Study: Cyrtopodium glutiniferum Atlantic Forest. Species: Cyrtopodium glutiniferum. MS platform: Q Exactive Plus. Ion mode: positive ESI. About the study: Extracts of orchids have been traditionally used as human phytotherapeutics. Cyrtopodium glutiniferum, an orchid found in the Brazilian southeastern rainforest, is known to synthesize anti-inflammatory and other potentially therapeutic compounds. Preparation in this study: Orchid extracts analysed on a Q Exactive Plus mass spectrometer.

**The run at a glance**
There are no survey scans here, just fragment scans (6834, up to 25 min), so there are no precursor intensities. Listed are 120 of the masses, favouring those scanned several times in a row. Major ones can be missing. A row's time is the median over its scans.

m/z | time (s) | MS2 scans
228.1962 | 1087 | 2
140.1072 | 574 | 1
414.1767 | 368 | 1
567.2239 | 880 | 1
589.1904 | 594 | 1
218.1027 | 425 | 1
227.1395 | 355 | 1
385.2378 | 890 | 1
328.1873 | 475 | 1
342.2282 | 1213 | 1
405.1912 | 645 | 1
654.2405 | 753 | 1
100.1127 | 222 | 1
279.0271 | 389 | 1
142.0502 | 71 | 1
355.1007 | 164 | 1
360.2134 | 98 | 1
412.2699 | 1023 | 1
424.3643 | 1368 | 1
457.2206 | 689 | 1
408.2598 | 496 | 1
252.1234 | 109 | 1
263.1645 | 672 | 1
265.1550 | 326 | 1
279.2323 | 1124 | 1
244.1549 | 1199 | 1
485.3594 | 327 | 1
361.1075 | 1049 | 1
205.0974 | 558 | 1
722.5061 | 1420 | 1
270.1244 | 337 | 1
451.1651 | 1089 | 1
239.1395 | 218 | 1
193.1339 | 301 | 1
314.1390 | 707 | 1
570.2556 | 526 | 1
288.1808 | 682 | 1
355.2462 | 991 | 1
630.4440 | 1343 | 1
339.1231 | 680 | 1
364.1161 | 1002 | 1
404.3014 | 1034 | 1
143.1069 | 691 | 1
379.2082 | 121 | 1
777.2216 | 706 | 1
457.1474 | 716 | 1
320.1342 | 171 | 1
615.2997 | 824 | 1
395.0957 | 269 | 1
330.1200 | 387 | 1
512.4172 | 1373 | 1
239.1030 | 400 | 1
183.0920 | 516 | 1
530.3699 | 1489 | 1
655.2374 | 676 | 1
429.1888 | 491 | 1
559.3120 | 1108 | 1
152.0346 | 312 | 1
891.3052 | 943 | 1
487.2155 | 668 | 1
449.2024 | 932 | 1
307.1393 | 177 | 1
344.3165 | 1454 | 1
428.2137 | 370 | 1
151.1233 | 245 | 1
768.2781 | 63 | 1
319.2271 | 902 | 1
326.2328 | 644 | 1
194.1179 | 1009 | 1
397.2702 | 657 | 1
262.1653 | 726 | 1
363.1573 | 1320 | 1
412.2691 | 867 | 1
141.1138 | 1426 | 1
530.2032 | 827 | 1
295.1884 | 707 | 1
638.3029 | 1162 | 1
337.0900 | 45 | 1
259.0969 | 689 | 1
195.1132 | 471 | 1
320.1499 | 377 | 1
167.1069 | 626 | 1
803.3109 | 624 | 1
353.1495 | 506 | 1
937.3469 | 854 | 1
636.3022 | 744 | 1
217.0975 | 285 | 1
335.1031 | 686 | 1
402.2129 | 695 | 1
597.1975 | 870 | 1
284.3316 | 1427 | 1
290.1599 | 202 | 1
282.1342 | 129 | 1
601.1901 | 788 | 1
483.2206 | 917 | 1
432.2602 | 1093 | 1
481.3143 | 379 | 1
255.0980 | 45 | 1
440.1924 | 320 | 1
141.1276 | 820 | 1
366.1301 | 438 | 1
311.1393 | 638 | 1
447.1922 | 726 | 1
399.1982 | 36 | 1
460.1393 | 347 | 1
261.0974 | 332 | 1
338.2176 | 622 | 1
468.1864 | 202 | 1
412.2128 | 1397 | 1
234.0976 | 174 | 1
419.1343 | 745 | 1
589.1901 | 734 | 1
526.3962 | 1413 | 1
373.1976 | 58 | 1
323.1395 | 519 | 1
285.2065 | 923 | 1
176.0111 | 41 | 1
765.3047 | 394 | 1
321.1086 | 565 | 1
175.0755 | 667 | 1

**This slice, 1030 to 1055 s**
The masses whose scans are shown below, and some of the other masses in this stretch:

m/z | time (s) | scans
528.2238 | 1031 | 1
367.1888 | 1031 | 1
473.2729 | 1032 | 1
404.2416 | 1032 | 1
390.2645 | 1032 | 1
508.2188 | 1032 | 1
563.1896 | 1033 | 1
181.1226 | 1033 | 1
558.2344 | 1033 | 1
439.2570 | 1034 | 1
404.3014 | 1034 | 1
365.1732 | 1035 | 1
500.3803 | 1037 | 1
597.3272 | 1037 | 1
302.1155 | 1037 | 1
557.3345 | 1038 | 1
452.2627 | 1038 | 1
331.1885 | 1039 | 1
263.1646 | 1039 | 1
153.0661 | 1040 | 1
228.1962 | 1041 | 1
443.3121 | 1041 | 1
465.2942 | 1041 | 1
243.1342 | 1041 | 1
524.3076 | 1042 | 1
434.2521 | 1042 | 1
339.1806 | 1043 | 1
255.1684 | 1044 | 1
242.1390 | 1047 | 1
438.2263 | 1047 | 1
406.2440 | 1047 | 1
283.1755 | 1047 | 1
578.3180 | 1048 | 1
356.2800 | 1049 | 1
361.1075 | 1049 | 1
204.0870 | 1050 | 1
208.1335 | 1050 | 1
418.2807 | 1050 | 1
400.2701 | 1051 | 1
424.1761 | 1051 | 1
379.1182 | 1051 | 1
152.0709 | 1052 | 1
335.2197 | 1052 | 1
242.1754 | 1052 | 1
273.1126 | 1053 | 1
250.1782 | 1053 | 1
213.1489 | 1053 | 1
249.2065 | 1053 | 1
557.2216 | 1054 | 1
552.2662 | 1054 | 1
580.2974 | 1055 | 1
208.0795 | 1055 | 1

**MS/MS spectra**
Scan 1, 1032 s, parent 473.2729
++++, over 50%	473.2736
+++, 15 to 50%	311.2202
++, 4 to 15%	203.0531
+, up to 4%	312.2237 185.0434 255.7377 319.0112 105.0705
Ion C22H42NaO9+, likely [M+Na]+ of C22H42O9; structure open.
Fragment ions:
473.2736 C22H42NaO9+ (precursor)
311.2202 C16H32NaO4+ loss of C6H10O5
203.0531 C6H12NaO6+
185.0434 C6H10NaO5+

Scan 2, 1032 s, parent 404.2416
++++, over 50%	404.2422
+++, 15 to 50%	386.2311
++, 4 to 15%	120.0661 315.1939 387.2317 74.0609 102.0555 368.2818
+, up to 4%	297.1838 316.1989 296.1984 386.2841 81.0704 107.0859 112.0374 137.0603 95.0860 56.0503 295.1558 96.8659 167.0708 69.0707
Ion C21H35NNaO5+, likely [M+Na]+ of C21H35NO5; structure open.
Fragment ions:
404.2422 C21H35NNaO5+ (precursor)
386.2311 C21H33NNaO4+ loss of H2O
315.1939 C18H28NaO3+ loss of C3H7NO2
297.1838 C18H26NaO2+ loss of C3H9NO3
120.0661 C4H10NO3+
102.0555 C4H8NO2+
74.0609 C3H8NO+

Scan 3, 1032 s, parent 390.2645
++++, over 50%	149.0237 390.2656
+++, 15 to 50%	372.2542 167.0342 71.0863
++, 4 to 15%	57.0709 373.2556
Composition C23H36NO4+; not identified further.
Fragment ions:
390.2656 C23H36NO4+ (precursor)
372.2542 C23H34NO3+ loss of H2O
167.0342 C8H7O4+
149.0237 C8H5O3+
71.0863 C5H11+
57.0709 C4H9+

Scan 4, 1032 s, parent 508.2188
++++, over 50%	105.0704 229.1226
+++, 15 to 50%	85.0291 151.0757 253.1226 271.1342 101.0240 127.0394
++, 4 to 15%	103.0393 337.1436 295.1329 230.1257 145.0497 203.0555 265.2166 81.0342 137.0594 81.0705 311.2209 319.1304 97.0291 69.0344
Ion C25H34NO10+, likely [M+NH4]+ of C25H30O10; structure open.
Fragment ions:
271.1342 C17H19O3+
265.2166 C17H29O2+
253.1226 C17H17O2+
229.1226 C15H17O2+
203.0555 C8H11O6+
151.0757 C9H11O2+
145.0497 C6H9O4+
137.0594 C8H9O2+
127.0394 C6H7O3+
105.0704 C8H9+
103.0393 C4H7O3+
101.0240 C4H5O3+
97.0291 C5H5O2+
85.0291 C4H5O2+
81.0705 C6H9+
81.0342 C5H5O+
69.0344 C4H5O+

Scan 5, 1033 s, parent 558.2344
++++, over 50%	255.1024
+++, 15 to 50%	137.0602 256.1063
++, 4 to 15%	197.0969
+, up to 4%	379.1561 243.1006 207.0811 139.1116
Ion C29H36NO10+, likely [M+NH4]+ of C29H32O10; structure open.
Fragment ions:
255.1024 C16H15O3+
197.0969 C14H13O+
137.0602 C8H9O2+

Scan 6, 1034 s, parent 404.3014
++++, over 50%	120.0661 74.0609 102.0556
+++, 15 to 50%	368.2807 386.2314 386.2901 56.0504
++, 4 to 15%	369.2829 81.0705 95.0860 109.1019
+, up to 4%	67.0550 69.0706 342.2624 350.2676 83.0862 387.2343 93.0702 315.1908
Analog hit: 3-hydroxytetradecanoyl homoserine | CCCCCCCCCCCC(O)CC(=O)NC(CCO)C(=O)O | [M+H]+ | delta +58.0419 | +C3H6O. Formula C21H41NO6, [M+H]+. The link is tentative.
Fragment ions:
368.2807 C21H38NO4+ loss of 2 H2O
120.0661 C4H10NO3+
109.1019 C8H13+
102.0556 C4H8NO2+
95.0860 C7H11+
93.0702 C7H9+
83.0862 C6H11+
81.0705 C6H9+
74.0609 C3H8NO+
69.0706 C5H9+
67.0550 C5H7+
56.0504 C3H6N+

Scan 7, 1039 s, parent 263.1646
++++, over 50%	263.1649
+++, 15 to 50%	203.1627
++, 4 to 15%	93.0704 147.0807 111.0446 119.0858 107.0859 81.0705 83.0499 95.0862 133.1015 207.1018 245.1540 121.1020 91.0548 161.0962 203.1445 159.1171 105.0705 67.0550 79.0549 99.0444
Composition C16H23O3+; not identified further.
Fragment ions:
263.1649 C16H23O3+ (precursor)
245.1540 C16H21O2+ loss of H2O
207.1018 C12H15O3+ loss of C4H8
203.1445 C14H19O+ loss of C2H4O2
161.0962 C11H13O+ loss of C5H10O2
159.1171 C12H15+ loss of C4H8O3
147.0807 C10H11O+ loss of C6H12O2
133.1015 C10H13+ loss of C6H10O3
121.1020 C9H13+ loss of C7H10O3
119.0858 C9H11+ loss of C7H12O3
111.0446 C6H7O2+ loss of C10H16O
107.0859 C8H11+ loss of C8H12O3
105.0705 C8H9+ loss of C8H14O3
99.0444 C5H7O2+ loss of C11H16O
95.0862 C7H11+ loss of C9H12O3
93.0704 C7H9+ loss of C9H14O3
91.0548 C7H7+ loss of C9H16O3
83.0499 C5H7O+ loss of C11H16O2
81.0705 C6H9+ loss of C10H14O3
79.0549 C6H7+ loss of C10H16O3
67.0550 C5H7+ loss of C11H16O3

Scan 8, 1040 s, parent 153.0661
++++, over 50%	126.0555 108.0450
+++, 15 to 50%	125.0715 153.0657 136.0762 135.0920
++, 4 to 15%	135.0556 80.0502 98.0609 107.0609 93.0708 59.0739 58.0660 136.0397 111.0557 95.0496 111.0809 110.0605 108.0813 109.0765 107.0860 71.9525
Ion C7H9N2O2+, likely [M+H]+ of C7H8N2O2; structure open.
Fragment ions:
153.0657 C7H9N2O2+ (precursor)
136.0397 C7H6NO2+ loss of NH3
135.0556 C7H7N2O+ loss of H2O
126.0555 C6H8NO2+ loss of HCN
125.0715 C6H9N2O+ loss of CO
111.0557 C5H7N2O+ loss of C2H2O
110.0605 C6H8NO+ loss of HNCO
109.0765 C6H9N2+ loss of CO2
108.0450 C6H6NO+ loss of CH3NO
107.0609 C6H7N2+ loss of CH2O2
98.0609 C5H8NO+ loss of C2HNO
95.0496 C6H7O+ loss of CH2N2O
80.0502 C5H6N+ loss of C2H3NO2

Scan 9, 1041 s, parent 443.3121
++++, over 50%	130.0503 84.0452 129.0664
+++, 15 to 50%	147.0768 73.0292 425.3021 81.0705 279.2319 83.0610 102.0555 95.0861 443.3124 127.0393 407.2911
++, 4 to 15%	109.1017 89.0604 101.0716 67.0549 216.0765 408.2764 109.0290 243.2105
Ion C23H43N2O6+, likely [M+H]+ of C23H42N2O6; structure open. Likely class: Carboxylic acids and derivatives.
Fragment ions:
443.3124 C23H43N2O6+ (precursor)
425.3021 C23H41N2O5+ loss of H2O
408.2764 C23H38NO5+ loss of H2O + NH3
147.0768 C5H11N2O3+
130.0503 C5H8NO3+
129.0664 C5H9N2O2+
127.0393 C6H7O3+
109.1017 C8H13+
109.0290 C6H5O2+
102.0555 C4H8NO2+
101.0716 C4H9N2O+
95.0861 C7H11+
84.0452 C4H6NO+
83.0610 C4H7N2+
81.0705 C6H9+
73.0292 C3H5O2+
67.0549 C5H7+

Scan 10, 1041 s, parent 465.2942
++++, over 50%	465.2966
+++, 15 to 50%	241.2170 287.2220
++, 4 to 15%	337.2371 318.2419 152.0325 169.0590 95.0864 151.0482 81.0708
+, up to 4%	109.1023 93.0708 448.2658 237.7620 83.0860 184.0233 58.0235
Appears at about the same time as scan 9, and together they fit one molecule, C23H42N2O6, as [M+H]+ there and [M+Na]+ here. The ion is then C23H42N2NaO6+.
Fragment ions:
465.2966 C23H42N2NaO6+ (precursor)
337.2371 C18H34NaO4+ loss of C5H8N2O2
318.2419 C18H33NNaO2+ loss of C5H9NO4
241.2170 C15H29O2+
184.0233 C5H7NNaO5+
169.0590 C5H10N2NaO3+
152.0325 C5H7NNaO3+
151.0482 C5H8N2NaO2+
109.1023 C8H13+
95.0864 C7H11+
93.0708 C7H9+
83.0860 C6H11+
81.0708 C6H9+

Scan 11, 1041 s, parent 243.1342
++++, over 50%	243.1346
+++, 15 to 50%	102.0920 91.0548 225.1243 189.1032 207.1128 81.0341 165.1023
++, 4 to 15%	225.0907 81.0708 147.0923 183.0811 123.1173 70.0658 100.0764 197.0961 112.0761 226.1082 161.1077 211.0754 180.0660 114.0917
Composition C11H19N2O4+; not identified further.
Fragment ions:
243.1346 C11H19N2O4+ (precursor)
226.1082 C11H16NO4+ loss of NH3
225.1243 C11H17N2O3+ loss of H2O
189.1032 C11H13N2O+ loss of 3 H2O
180.0660 C9H10NO3+
165.1023 C9H13N2O+ loss of C2H6O3
161.1077 C10H13N2+
147.0923 C9H11N2+
123.1173 C9H15+ loss of C2H4N2O4
114.0917 C6H12NO+ loss of C5H7NO3
112.0761 C6H10NO+ loss of C5H9NO3
102.0920 C5H12NO+ loss of C6H7NO3
100.0764 C5H10NO+ loss of C6H9NO3
91.0548 C7H7+ loss of C4H12N2O4
81.0708 C6H9+ loss of C5H10N2O4
81.0341 C5H5O+ loss of C6H14N2O3
70.0658 C4H8N+ loss of C7H11NO4

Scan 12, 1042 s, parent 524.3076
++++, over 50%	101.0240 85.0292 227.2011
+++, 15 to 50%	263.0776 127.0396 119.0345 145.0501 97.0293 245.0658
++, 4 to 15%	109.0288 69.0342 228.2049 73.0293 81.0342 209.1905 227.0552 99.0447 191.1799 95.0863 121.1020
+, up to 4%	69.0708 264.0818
Ion C24H46NO11+, likely [M+NH4]+ of C24H42O11; structure open. Likely class: Saccharolipids.
Fragment ions:
263.0776 C10H15O8+
245.0658 C10H13O7+
227.2011 C14H27O2+
227.0552 C10H11O6+
209.1905 C14H25O+
191.1799 C14H23+
145.0501 C6H9O4+
127.0396 C6H7O3+
121.1020 C9H13+
119.0345 C4H7O4+
109.0288 C6H5O2+
101.0240 C4H5O3+
99.0447 C5H7O2+
97.0293 C5H5O2+
95.0863 C7H11+
85.0292 C4H5O2+
81.0342 C5H5O+
73.0293 C3H5O2+
69.0342 C4H5O+

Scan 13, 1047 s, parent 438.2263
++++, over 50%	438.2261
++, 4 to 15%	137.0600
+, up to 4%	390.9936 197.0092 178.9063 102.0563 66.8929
Ion formula probably C21H37KNO6+. This ion alone may not settle the call.

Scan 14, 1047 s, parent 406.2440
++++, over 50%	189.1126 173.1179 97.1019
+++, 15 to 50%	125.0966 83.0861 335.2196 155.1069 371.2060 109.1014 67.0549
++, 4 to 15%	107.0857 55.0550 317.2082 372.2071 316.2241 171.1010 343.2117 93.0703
Ion C19H36NO8+, likely [M+NH4]+ of C19H32O8; structure open.
Possible structures for C19H32O8 [M+NH4]+ (probability):
0.20 9-(8-carboxyoctanoyloxymethoxy)-9-oxononanoic acid, O=C(O)CCCCCCCC(=O)OCOC(=O)CCCCCCCC(=O)O
0.03 O=C(O)CCCCCCCC(=O)OC(CCCCCCCC(=O)O)C(=O)O (in silico)
0.77 none of these
Fragment ions:
189.1126 C9H17O4+
173.1179 C9H17O3+
155.1069 C9H15O2+
125.0966 C8H13O+
109.1014 C8H13+
107.0857 C8H11+
97.1019 C7H13+
93.0703 C7H9+
83.0861 C6H11+
67.0549 C5H7+
55.0550 C4H7+

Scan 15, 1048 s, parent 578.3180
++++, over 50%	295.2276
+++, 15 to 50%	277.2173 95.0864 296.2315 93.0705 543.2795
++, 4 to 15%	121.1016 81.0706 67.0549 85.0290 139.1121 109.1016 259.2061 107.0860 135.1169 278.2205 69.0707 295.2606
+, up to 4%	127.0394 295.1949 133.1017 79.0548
Ion C27H48NO12+, likely [M+NH4]+ of C27H44O12; structure open.
Fragment ions:
295.2276 C18H31O3+
277.2173 C18H29O2+
259.2061 C18H27O+
139.1121 C9H15O+
135.1169 C10H15+
121.1016 C9H13+
109.1016 C8H13+
107.0860 C8H11+
95.0864 C7H11+
93.0705 C7H9+
85.0290 C4H5O2+
81.0706 C6H9+
69.0707 C5H9+
67.0549 C5H7+

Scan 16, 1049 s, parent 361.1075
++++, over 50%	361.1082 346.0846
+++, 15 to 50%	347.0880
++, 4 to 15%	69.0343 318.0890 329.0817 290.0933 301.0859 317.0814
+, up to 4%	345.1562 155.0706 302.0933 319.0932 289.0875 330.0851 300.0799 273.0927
Composition C22H17O5+; not identified further.
Possible structures for C22H16O5 [M+H]+ (probability):
0.12 latinone, COC1=CC(=O)c2cc(-c3ccccc3)c3cc(O)c(OC)cc3c2C1=O
0.04 COc1ccc(C=C2c3cccc(O)c3C(=O)c3c(O)cccc32)cc1O
0.84 none of these
Fragment ions:
361.1082 C22H17O5+ (precursor)
346.0846 C21H14O5+•
329.0817 C21H13O4+ loss of CH4O
69.0343 C4H5O+

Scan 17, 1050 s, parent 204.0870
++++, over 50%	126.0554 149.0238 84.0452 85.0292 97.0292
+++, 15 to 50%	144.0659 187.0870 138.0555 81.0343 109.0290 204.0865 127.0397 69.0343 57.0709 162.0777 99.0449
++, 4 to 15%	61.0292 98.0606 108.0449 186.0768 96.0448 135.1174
Composition C8H14NO5+; not identified further.
Fragment ions:
204.0865 C8H14NO5+ (precursor)
186.0768 C8H12NO4+ loss of H2O
162.0777 C6H12NO4+ loss of C2H2O
144.0659 C6H10NO3+ loss of C2H4O2
138.0555 C7H8NO2+
127.0397 C6H7O3+ loss of C2H7NO2
126.0554 C6H8NO2+ loss of C2H6O3
109.0290 C6H5O2+
108.0449 C6H6NO+
99.0449 C5H7O2+ loss of C3H7NO3
98.0606 C5H8NO+ loss of C3H6O4
97.0292 C5H5O2+ loss of C3H9NO3
96.0448 C5H6NO+ loss of C3H8O4
85.0292 C4H5O2+ loss of C4H9NO3
84.0452 C4H6NO+ loss of C4H8O4
81.0343 C5H5O+ loss of C3H9NO4
69.0343 C4H5O+ loss of C4H9NO4
61.0292 C2H5O2+ loss of C6H9NO3
57.0709 C4H9+ loss of C4H5NO5

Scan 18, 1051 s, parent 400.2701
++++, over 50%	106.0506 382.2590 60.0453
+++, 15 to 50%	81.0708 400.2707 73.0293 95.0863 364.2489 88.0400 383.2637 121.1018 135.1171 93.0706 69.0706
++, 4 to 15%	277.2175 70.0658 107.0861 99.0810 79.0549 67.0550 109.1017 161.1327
Ion C21H38NO6+, likely [M+H]+ of C21H37NO6; structure open.
Fragment ions:
400.2707 C21H38NO6+ (precursor)
364.2489 C21H34NO4+ loss of 2 H2O
277.2175 C18H29O2+ loss of C3H9NO4
161.1327 C12H17+
135.1171 C10H15+
121.1018 C9H13+
109.1017 C8H13+
107.0861 C8H11+
106.0506 C3H8NO3+
99.0810 C6H11O+
95.0863 C7H11+
93.0706 C7H9+
88.0400 C3H6NO2+
81.0708 C6H9+
79.0549 C6H7+
73.0293 C3H5O2+
70.0658 C4H8N+
69.0706 C5H9+
67.0550 C5H7+
60.0453 C2H6NO+

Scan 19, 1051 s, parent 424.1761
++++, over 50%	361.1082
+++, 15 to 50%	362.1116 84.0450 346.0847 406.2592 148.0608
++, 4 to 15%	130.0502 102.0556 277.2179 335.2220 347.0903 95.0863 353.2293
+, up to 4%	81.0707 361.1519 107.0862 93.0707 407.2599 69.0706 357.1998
Formula candidates: C24H26NO6+, score 0.71. If right, neutral C24H25NO6, [M+H]+. If C24H26NO6+: assigned product ions: 361.1082 C22H17O5+, 148.0608 C5H10NO4+, 130.0502 C5H8NO3+, 102.0556 C4H8NO2+, 95.0863 C7H11+, 84.0450 C4H6NO+.

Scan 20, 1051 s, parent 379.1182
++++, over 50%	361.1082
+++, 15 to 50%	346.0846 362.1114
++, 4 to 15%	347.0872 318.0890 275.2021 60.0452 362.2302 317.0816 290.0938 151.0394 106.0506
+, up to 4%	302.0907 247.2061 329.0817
Ion C22H19O6+, likely [M+H]+ of C22H18O6; structure open.
Fragment ions:
361.1082 C22H17O5+ loss of H2O
346.0846 C21H14O5+•
317.0816 C20H13O4+ loss of C2H6O2
151.0394 C8H7O3+

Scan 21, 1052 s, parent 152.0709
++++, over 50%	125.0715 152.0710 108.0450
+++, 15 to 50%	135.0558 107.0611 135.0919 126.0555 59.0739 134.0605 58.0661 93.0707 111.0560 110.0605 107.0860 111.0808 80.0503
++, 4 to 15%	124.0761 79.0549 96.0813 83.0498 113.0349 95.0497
Composition C8H10NO2+; not identified further.

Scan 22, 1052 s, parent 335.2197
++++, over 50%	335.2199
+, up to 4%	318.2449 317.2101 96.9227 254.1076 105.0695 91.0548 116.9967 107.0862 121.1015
Ion formula probably C18H32NaO4+. A better scan would help confirm this.
Fragment ions:
335.2199 C18H32NaO4+ (precursor)
317.2101 C18H30NaO3+ loss of H2O
121.1015 C9H13+
107.0862 C8H11+
105.0695 C8H9+
91.0548 C7H7+

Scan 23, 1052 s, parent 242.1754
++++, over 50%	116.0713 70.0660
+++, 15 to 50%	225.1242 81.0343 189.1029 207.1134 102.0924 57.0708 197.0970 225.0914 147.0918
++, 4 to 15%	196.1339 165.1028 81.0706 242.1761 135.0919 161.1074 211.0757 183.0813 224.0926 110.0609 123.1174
Ion C13H24NO3+, likely [M+H]+ of C13H23NO3; structure open. Likely class: Carboxylic acids and derivatives.
Possible structures for C13H23NO3 [M+H]+ (probability):
0.10 1-octanoylpyrrolidine-2-carboxylic acid, CCCCCCCC(=O)N1CCCC1C(=O)O
0.90 none of these
Fragment ions:
242.1761 C13H24NO3+ (precursor)
196.1339 C11H18NO2+ loss of C2H6O
123.1174 C9H15+ loss of C4H9NO3
116.0713 C5H10NO2+ loss of C8H14O
110.0609 C6H8NO+ loss of C7H16O2
102.0924 C5H12NO+ loss of C8H12O2
81.0706 C6H9+ loss of C7H15NO3
81.0343 C5H5O+ loss of C8H19NO2
70.0660 C4H8N+ loss of C9H16O3
57.0708 C4H9+ loss of C9H15NO3

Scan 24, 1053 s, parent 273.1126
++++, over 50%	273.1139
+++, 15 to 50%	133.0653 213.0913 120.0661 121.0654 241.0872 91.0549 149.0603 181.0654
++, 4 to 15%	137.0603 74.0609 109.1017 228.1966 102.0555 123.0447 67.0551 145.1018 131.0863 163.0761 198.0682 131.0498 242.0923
Ion C16H17O4+, likely [M+H]+ of C16H16O4; structure open. Likely class: Stilbenes.
Fragment ions:
273.1139 C16H17O4+ (precursor)
241.0872 C15H13O3+ loss of CH4O
213.0913 C14H13O2+ loss of C2H4O2
198.0682 C13H10O2+•
181.0654 C13H9O+ loss of C3H8O3
163.0761 C10H11O2+ loss of C6H6O2
149.0603 C9H9O2+ loss of C7H8O2
145.1018 C11H13+ loss of C5H4O4
137.0603 C8H9O2+ loss of C8H8O2
133.0653 C9H9O+ loss of C7H8O3
131.0863 C10H11+ loss of C6H6O4
131.0498 C9H7O+ loss of C7H10O3
123.0447 C7H7O2+ loss of C9H10O2
121.0654 C8H9O+ loss of C8H8O3
109.1017 C8H13+ loss of C8H4O4
91.0549 C7H7+ loss of C9H10O4
67.0551 C5H7+

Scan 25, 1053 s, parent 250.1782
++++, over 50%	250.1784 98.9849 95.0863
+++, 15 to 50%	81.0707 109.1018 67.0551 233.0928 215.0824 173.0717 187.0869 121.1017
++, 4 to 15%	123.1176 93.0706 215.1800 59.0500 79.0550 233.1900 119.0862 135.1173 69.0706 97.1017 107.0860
Ion formula probably C13H25NNaO2+. This ion alone may not settle the call.
Fragment ions:
250.1784 C13H25NNaO2+ (precursor)
135.1173 C10H15+
123.1176 C9H15+ loss of C4H10NNaO2
121.1017 C9H13+
119.0862 C9H11+
109.1018 C8H13+ loss of C5H12NNaO2
107.0860 C8H11+
97.1017 C7H13+ loss of C6H12NNaO2
95.0863 C7H11+ loss of C6H14NNaO2
93.0706 C7H9+
81.0707 C6H9+ loss of C7H16NNaO2
79.0550 C6H7+
69.0706 C5H9+ loss of C8H16NNaO2
67.0551 C5H7+ loss of C8H18NNaO2
59.0500 C3H7O+ loss of C10H18NNaO

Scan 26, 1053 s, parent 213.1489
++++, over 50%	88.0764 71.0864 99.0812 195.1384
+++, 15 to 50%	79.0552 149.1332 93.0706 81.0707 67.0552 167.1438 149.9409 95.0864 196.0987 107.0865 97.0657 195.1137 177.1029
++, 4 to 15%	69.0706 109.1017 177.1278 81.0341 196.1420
Ion C12H21O3+, likely [M+H]+ of C12H20O3; structure open.
Fragment ions:
195.1384 C12H19O2+ loss of H2O
177.1278 C12H17O+ loss of 2 H2O
167.1438 C11H19O+ loss of CH2O2
149.1332 C11H17+ loss of CH2O2 + H2O
109.1017 C8H13+ loss of C4H8O3
107.0865 C8H11+ loss of C4H10O3
99.0812 C6H11O+ loss of C6H10O2
97.0657 C6H9O+ loss of C6H12O2
95.0864 C7H11+ loss of C5H10O3
93.0706 C7H9+ loss of C5H12O3
81.0707 C6H9+ loss of C6H12O3
81.0341 C5H5O+ loss of C7H16O2
79.0552 C6H7+ loss of C6H14O3
71.0864 C5H11+ loss of C7H10O3
69.0706 C5H9+ loss of C7H12O3
67.0552 C5H7+ loss of C7H14O3

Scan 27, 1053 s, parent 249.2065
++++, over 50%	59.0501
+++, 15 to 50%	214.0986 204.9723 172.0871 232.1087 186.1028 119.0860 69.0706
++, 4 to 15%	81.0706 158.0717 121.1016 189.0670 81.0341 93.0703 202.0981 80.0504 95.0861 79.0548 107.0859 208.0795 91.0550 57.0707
Ion formula probably C13H29O4+.
Fragment ions:
121.1016 C9H13+
119.0860 C9H11+
107.0859 C8H11+
95.0861 C7H11+
93.0703 C7H9+
91.0550 C7H7+
81.0706 C6H9+
81.0341 C5H5O+
79.0548 C6H7+
69.0706 C5H9+
59.0501 C3H7O+ loss of C10H22O3
57.0707 C4H9+ loss of C9H20O4

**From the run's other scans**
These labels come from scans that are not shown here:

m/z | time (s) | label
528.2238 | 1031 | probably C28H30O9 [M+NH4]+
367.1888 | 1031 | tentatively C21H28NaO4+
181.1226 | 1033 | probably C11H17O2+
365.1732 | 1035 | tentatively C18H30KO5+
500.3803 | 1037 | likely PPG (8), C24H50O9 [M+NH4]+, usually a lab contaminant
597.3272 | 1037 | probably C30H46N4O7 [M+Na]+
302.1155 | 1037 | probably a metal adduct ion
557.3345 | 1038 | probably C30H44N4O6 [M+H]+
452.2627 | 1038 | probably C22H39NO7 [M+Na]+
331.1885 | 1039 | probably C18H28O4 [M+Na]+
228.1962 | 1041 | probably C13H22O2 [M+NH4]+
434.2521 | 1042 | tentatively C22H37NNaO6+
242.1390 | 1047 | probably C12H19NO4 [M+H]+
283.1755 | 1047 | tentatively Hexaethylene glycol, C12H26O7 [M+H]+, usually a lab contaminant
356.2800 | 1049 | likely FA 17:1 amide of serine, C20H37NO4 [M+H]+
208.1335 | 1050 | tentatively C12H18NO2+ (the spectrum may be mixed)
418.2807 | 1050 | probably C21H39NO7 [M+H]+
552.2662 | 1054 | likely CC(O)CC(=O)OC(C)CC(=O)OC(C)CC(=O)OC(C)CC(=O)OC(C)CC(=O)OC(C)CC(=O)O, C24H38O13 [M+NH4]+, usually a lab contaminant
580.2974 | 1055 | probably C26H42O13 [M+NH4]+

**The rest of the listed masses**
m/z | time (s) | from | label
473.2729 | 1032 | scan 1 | probably C22H42O9 [M+Na]+
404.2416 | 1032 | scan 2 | probably C21H35NO5 [M+Na]+
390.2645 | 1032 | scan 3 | C23H36NO4+
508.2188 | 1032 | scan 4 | probably C25H30O10 [M+NH4]+
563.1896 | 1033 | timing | probably [M+Na]+ of the molecule that gives 558.2344 (C29H32O10)
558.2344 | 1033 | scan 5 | probably C29H32O10 [M+NH4]+
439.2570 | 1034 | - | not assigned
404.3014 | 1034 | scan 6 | probably C21H41NO6 [M+H]+
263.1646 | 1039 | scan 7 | C16H23O3+
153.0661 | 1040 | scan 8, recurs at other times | probably C7H8N2O2 [M+H]+ (perhaps background, or a peak's tail)
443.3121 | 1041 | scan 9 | probably C23H42N2O6 [M+H]+
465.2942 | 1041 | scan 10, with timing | probably [M+Na]+ of the molecule that gives 443.3121 (C23H42N2O6)
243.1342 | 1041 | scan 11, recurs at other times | C11H19N2O4+ (perhaps background, or a peak's tail)
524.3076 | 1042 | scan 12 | probably C24H42O11 [M+NH4]+
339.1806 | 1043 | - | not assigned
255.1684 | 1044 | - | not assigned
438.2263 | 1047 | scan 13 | tentatively C21H37KNO6+
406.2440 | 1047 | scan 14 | probably C19H32O8 [M+NH4]+
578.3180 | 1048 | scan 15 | probably C27H44O12 [M+NH4]+
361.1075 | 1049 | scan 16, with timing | probably [M+H-H2O]+ of the molecule that gives 379.1182 (C22H18O6)
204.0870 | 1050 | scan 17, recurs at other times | C8H14NO5+ (perhaps background, or a peak's tail)
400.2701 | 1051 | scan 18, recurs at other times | probably C21H37NO6 [M+H]+ (perhaps background, or a peak's tail)
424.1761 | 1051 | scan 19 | not assigned
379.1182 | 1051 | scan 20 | probably C22H18O6 [M+H]+
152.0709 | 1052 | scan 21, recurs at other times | probably C8H10NO2+ (perhaps background, or a peak's tail)
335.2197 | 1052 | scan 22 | tentatively C18H32NaO4+
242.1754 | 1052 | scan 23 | probably C13H23NO3 [M+H]+
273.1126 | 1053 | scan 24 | probably C16H16O4 [M+H]+
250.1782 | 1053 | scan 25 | tentatively C13H25NNaO2+
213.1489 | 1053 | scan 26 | probably C12H20O3 [M+H]+
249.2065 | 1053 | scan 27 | tentatively C13H29O4+
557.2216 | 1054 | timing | probably [M+Na]+ of the molecule that gives 552.2662 (C24H38O13), usually a lab contaminant
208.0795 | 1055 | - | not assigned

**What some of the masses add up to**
- At 1033 s, 2 masses probably come from one molecule, C29H32O10: 558.2344 [M+NH4]+ and 563.1896 [M+Na]+.
- At 1041 s, 2 masses probably come from one molecule, C23H42N2O6: 443.3121 [M+H]+ and 465.2942 [M+Na]+.
- At 1051 s, 2 masses probably come from one molecule, C22H18O6: 379.1182 [M+H]+ and 361.1075 [M+H-H2O]+.
- At 1054 s, 2 masses probably come from one molecule, likely CC(O)CC(=O)OC(C)CC(=O)OC(C)CC(=O)OC(C)CC(=O)OC(C)CC(=O)OC(C)CC(=O)O (C24H38O13), usually a lab contaminant: 552.2662 [M+NH4]+ and 557.2216 [M+Na]+.